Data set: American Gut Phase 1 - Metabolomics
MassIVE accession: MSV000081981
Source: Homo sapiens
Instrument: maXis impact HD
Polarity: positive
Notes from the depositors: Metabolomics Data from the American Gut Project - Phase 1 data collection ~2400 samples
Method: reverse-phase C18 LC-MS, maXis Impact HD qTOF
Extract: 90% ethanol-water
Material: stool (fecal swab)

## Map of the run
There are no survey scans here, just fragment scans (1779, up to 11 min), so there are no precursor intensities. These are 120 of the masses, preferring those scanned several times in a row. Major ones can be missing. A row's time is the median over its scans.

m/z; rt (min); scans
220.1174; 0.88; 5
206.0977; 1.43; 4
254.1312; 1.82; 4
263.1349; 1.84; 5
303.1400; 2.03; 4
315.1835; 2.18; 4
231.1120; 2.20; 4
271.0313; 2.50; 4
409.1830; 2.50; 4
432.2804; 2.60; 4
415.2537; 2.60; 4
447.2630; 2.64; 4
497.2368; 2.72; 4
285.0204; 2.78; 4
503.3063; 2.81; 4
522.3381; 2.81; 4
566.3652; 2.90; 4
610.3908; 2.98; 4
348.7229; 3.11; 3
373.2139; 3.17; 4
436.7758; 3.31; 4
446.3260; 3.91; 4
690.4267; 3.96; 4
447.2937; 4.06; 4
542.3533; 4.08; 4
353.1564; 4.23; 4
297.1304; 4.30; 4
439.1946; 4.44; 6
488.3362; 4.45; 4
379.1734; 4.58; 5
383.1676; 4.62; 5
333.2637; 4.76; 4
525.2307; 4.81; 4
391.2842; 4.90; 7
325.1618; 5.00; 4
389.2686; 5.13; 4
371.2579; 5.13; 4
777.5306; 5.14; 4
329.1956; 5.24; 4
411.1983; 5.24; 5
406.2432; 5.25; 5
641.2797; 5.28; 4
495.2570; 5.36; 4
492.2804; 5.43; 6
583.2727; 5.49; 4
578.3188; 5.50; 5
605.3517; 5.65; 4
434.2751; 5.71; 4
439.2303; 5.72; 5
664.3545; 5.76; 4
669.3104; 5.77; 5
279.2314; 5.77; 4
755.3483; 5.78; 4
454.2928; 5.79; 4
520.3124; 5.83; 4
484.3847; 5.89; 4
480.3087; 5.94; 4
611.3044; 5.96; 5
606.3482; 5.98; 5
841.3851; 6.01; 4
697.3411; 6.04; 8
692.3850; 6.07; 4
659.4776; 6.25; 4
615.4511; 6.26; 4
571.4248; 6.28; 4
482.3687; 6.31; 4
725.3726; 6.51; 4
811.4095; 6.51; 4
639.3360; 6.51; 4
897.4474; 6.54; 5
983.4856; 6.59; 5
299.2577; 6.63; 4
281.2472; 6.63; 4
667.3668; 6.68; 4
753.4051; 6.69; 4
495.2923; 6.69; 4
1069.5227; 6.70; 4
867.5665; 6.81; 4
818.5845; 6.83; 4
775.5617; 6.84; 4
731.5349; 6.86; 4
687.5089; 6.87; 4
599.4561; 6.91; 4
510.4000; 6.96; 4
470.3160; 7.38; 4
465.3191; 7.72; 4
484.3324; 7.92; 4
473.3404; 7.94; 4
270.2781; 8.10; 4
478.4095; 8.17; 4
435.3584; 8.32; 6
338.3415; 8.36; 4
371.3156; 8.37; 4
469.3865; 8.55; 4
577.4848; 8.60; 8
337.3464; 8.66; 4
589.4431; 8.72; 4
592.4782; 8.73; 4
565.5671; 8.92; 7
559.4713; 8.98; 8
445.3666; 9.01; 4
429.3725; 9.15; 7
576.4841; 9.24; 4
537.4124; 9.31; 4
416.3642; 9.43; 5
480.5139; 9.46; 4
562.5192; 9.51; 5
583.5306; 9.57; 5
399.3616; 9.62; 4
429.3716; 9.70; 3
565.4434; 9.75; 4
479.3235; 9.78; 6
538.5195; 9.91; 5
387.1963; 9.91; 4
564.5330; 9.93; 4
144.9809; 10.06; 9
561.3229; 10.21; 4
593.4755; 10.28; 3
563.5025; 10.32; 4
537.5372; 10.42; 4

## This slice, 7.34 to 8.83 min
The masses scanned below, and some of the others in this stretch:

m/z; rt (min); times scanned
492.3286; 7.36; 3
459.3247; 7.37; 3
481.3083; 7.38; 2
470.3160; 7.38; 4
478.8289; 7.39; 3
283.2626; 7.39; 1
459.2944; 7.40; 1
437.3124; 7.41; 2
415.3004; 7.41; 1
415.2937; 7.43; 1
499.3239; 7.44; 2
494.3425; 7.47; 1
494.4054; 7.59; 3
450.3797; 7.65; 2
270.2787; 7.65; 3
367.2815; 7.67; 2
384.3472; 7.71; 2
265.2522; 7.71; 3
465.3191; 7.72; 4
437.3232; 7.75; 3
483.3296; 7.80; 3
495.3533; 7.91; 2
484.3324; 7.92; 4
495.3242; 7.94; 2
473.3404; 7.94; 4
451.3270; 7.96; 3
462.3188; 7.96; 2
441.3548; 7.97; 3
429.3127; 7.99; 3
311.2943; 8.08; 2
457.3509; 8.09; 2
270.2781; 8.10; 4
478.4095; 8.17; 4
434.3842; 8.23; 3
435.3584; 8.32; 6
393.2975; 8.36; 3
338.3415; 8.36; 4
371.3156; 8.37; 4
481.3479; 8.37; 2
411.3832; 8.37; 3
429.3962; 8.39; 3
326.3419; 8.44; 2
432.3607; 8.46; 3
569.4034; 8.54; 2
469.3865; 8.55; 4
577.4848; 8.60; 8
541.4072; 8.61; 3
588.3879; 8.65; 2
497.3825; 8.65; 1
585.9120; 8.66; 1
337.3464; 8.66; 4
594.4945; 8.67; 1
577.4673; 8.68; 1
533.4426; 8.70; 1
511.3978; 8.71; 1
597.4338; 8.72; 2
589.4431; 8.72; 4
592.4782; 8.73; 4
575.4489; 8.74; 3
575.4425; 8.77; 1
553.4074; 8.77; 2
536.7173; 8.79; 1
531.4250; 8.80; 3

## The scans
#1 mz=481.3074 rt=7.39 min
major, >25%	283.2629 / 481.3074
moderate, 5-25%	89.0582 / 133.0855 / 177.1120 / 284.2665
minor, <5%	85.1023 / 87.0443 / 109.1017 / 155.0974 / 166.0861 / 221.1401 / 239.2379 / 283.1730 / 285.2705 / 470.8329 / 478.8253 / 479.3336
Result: Tentative composition C29H46KO3+. Another ion of the same compound would help confirm this.
Annotated peaks:
- m/z 283.2629 C18H35O2+
- m/z 481.3074 precursor

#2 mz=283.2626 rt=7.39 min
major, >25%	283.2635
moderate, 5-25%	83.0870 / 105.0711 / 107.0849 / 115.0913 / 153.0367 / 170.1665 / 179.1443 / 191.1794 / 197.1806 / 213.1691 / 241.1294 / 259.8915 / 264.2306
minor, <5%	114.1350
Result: The ion is C18H35O2+. This scan alone may not settle the call.

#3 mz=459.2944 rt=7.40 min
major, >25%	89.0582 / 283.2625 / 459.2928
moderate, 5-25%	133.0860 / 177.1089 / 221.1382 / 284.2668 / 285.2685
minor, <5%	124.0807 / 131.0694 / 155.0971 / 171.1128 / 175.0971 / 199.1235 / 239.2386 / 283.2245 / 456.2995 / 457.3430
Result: Tentative composition C24H43O8+. This scan alone may not settle the call.
Annotated peaks:
- m/z 131.0694 C6H11O3+
- m/z 133.0860 C6H13O3+
- m/z 221.1382 C10H21O5+
- m/z 283.2625 C18H35O2+

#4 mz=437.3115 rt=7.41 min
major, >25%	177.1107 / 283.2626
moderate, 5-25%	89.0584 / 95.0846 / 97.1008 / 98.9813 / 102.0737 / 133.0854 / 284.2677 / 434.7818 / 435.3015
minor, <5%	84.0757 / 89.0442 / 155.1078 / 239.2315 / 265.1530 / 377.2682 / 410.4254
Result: Tentative composition C22H45O8+. This scan alone may not settle the call.
Annotated peaks:
- m/z 89.0584 C4H9O2+
- m/z 95.0846 C7H11+
- m/z 97.1008 C7H13+
- m/z 133.0854 C6H13O3+
- m/z 283.2626 C18H35O2+

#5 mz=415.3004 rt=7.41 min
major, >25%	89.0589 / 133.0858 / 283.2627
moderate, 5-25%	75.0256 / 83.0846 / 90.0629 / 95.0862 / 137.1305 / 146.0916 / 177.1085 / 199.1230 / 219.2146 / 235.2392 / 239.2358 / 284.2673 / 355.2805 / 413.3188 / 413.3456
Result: Fragments with one fitting formula: 133.0858 C6H13O3+, 89.0589 C4H9O2+, 83.0846 C6H11+.

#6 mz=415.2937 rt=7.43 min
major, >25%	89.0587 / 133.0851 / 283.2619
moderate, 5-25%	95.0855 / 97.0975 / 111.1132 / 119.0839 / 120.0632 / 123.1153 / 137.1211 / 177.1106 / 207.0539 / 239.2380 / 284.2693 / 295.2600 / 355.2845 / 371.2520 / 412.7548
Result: Fragments with one fitting formula: 123.1153 C9H15+, 95.0855 C7H11+, 89.0587 C4H9O2+.

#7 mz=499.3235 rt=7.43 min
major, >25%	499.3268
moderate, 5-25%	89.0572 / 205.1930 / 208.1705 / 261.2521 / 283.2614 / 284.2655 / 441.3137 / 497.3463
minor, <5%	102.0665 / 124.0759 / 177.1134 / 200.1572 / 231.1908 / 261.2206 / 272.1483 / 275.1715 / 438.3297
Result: Fragments with one fitting formula: 124.0759 C7H10NO+.

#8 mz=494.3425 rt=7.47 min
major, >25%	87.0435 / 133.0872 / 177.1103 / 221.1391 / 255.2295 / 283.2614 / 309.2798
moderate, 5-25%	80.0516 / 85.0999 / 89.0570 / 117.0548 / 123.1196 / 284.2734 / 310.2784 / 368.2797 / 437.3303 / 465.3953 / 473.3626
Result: Tentative composition C26H49NNaO6+. This scan alone may not settle the call.
Annotated peaks:
- m/z 85.0999 C6H13+
- m/z 87.0435 C4H7O2+
- m/z 117.0548 C5H9O3+
- m/z 255.2295 C16H31O2+
- m/z 283.2614 C18H35O2+
- m/z 368.2797 C21H38NO4+

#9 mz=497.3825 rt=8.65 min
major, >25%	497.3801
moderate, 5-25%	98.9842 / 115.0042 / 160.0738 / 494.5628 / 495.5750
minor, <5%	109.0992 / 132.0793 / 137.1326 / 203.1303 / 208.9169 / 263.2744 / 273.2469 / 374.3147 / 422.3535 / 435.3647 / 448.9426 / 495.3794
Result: Fragments with one fitting formula: 137.1326 C10H17+, 132.0793 C9H10N+.

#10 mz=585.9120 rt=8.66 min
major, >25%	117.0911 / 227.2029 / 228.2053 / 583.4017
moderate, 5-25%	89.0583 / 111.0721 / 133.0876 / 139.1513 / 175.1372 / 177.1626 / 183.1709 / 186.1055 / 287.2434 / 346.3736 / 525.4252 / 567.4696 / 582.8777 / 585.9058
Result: Fragments with one fitting formula: 117.0911 C6H13O2+, 89.0583 C4H9O2+.

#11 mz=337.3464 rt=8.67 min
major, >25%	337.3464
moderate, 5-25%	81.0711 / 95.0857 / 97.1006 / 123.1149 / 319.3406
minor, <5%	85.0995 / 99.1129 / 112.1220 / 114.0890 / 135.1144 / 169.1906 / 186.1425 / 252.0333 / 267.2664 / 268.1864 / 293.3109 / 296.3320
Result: Tentative composition C23H45O+. This scan alone may not settle the call.

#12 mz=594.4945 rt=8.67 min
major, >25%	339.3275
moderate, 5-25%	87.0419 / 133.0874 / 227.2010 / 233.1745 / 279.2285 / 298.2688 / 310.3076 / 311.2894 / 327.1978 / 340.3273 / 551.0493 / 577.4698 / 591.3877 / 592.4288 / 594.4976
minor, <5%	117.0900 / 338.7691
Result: Tentative composition C32H68NO8+. Another ion of the same compound would help confirm this. Much of the strong signal is not assigned to this ion.

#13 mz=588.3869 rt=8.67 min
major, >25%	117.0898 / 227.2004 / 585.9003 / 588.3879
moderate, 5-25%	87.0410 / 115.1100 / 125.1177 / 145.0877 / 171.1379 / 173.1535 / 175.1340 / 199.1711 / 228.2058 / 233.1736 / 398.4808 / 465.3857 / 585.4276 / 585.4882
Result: Fragments with one fitting formula: 173.1535 C10H21O2+, 171.1379 C10H19O2+.

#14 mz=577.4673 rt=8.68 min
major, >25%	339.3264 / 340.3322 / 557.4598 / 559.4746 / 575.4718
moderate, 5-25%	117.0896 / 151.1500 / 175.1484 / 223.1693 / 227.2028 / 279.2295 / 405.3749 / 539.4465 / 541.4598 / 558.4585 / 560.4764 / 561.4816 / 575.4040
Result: Tentative composition C32H65O8+.

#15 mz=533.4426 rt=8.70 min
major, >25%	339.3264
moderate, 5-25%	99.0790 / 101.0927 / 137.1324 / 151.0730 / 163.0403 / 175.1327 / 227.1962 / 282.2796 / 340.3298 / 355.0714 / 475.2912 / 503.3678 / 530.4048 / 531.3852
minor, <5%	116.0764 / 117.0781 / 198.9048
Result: Tentative composition C30H61O7+. This scan alone may not settle the call.

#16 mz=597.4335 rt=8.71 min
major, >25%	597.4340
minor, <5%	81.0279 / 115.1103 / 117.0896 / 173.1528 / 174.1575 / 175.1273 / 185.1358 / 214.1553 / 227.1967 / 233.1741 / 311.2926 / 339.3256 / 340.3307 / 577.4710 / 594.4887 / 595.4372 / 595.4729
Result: Tentative composition C32H62NaO8+. Another ion of the same compound would help confirm this.
Annotated peaks:
- m/z 115.1103 C7H15O+
- m/z 117.0896 C6H13O2+
- m/z 173.1528 C10H21O2+
- m/z 233.1741 C12H25O4+
- m/z 311.2926 C20H39O2+
- m/z 339.3256 C22H43O2+
- m/z 597.4340 precursor

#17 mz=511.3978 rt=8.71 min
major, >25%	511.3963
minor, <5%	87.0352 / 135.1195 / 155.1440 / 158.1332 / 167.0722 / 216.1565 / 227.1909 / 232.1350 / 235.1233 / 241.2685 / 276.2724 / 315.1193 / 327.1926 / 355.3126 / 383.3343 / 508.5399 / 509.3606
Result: Tentative composition C28H56NaO6+. This scan alone may not settle the call.

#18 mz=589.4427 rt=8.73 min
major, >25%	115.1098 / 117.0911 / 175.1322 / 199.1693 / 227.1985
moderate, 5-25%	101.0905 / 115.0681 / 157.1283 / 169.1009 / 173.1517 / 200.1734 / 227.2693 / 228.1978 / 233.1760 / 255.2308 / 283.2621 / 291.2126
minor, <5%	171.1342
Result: Tentative composition C36H61O6+. This scan alone may not settle the call.
Annotated peaks:
- m/z 117.0911 C6H13O2+
- m/z 169.1009 C13H13+
- m/z 173.1517 C10H21O2+
- m/z 175.1322 C9H19O3+
- m/z 199.1693 C12H23O2+
- m/z 227.1985 C14H27O2+
- m/z 255.2308 C16H31O2+
- m/z 283.2621 C18H35O2+

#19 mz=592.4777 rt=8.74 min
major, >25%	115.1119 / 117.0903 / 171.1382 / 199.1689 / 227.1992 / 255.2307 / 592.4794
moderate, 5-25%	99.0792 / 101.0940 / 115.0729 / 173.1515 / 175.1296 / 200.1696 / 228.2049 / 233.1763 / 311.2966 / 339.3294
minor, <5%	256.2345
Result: Tentative composition C32H66NO8+. Another ion of the same compound would help confirm this.
Annotated peaks:
- m/z 99.0792 C6H11O+
- m/z 115.1119 C7H15O+
- m/z 117.0903 C6H13O2+
- m/z 199.1689 C12H23O2+
- m/z 227.1992 C14H27O2+
- m/z 255.2307 C16H31O2+
- m/z 592.4794 precursor

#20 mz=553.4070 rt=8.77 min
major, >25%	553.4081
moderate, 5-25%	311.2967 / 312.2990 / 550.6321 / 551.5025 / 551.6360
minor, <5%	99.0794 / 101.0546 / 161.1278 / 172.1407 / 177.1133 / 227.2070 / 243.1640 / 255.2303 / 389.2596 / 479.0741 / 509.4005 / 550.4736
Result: Tentative composition C30H58NaO7+. This scan alone may not settle the call.

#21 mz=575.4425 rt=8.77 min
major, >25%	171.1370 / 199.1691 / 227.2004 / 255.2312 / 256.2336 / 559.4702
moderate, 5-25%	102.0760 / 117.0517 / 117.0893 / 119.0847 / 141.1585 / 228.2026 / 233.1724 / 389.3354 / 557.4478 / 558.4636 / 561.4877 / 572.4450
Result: Fragments with one fitting formula: 119.0847 C9H11+. Ranked ion formulas (unconfirmed): C34H59N2O5+ 0.14.

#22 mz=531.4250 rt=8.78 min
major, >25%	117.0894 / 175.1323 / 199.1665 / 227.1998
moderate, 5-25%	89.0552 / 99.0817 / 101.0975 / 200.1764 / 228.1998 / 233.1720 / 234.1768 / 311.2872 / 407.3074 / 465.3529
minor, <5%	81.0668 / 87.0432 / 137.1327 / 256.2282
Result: The ion is C30H59O7+. This scan alone may not settle the call.
Annotated peaks:
- m/z 87.0432 C4H7O2+
- m/z 117.0894 C6H13O2+
- m/z 137.1327 C10H17+
- m/z 175.1323 C9H19O3+
- m/z 227.1998 C14H27O2+
- m/z 233.1720 C12H25O4+
- m/z 465.3529 C28H49O5+

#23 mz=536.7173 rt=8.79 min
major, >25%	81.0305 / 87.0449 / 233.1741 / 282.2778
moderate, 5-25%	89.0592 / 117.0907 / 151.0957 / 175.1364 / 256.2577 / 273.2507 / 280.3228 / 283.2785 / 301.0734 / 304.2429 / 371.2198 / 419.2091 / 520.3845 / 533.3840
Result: Fragments with one fitting formula: 117.0907 C6H13O2+, 89.0592 C4H9O2+.

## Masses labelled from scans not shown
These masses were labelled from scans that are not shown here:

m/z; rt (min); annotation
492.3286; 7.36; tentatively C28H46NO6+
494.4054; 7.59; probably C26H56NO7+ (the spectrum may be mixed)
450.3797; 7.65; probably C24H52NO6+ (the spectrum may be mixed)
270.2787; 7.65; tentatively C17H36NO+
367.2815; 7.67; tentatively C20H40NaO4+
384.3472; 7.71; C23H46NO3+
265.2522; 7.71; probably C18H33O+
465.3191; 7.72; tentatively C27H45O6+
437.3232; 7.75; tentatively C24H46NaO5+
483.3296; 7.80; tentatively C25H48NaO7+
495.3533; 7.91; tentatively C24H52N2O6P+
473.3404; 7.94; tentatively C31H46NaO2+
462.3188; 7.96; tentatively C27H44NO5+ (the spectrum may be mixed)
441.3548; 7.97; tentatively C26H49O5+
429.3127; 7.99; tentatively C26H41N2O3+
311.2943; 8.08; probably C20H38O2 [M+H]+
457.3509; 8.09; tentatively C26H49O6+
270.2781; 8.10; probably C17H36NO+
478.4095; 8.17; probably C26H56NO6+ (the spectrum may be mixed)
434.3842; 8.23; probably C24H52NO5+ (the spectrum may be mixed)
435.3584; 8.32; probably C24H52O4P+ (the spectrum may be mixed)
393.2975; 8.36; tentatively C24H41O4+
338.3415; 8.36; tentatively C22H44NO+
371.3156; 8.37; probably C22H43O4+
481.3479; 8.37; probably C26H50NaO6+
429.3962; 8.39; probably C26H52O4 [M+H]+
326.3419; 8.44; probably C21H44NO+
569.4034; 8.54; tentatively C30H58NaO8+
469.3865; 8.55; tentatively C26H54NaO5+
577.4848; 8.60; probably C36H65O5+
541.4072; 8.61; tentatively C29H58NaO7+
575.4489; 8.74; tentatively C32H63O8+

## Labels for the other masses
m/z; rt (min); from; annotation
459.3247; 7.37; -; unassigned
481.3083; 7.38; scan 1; tentatively C29H46KO3+
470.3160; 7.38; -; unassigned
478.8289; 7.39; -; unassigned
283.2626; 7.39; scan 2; probably C18H35O2+
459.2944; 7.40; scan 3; tentatively C24H43O8+
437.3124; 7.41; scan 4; tentatively C22H45O8+
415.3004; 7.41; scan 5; unassigned
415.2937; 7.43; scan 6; unassigned
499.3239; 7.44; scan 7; unassigned
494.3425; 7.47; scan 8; tentatively C26H49NNaO6+
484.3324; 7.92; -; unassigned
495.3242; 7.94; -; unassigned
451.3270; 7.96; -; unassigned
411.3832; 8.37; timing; probably [M+H-H2O]+ of the molecule that gives 429.3962 (C26H52O4)
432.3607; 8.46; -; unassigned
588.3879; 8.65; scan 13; unassigned
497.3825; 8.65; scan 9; unassigned
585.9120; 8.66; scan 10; unassigned
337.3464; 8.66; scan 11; tentatively C23H45O+
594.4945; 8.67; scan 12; tentatively C32H68NO8+ (the spectrum may be mixed)
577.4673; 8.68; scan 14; tentatively C32H65O8+
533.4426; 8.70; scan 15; tentatively C30H61O7+
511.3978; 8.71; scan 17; tentatively C28H56NaO6+
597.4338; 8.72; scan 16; tentatively C32H62NaO8+
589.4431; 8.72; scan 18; tentatively C36H61O6+
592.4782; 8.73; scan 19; tentatively C32H66NO8+
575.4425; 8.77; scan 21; unassigned
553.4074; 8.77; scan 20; tentatively C30H58NaO7+
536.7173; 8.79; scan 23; unassigned
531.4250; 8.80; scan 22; probably C30H59O7+

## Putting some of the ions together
- At 8.39 min, 2 masses probably come from one molecule, C26H52O4: 429.3962 [M+H]+ and 411.3832 [M+H-H2O]+.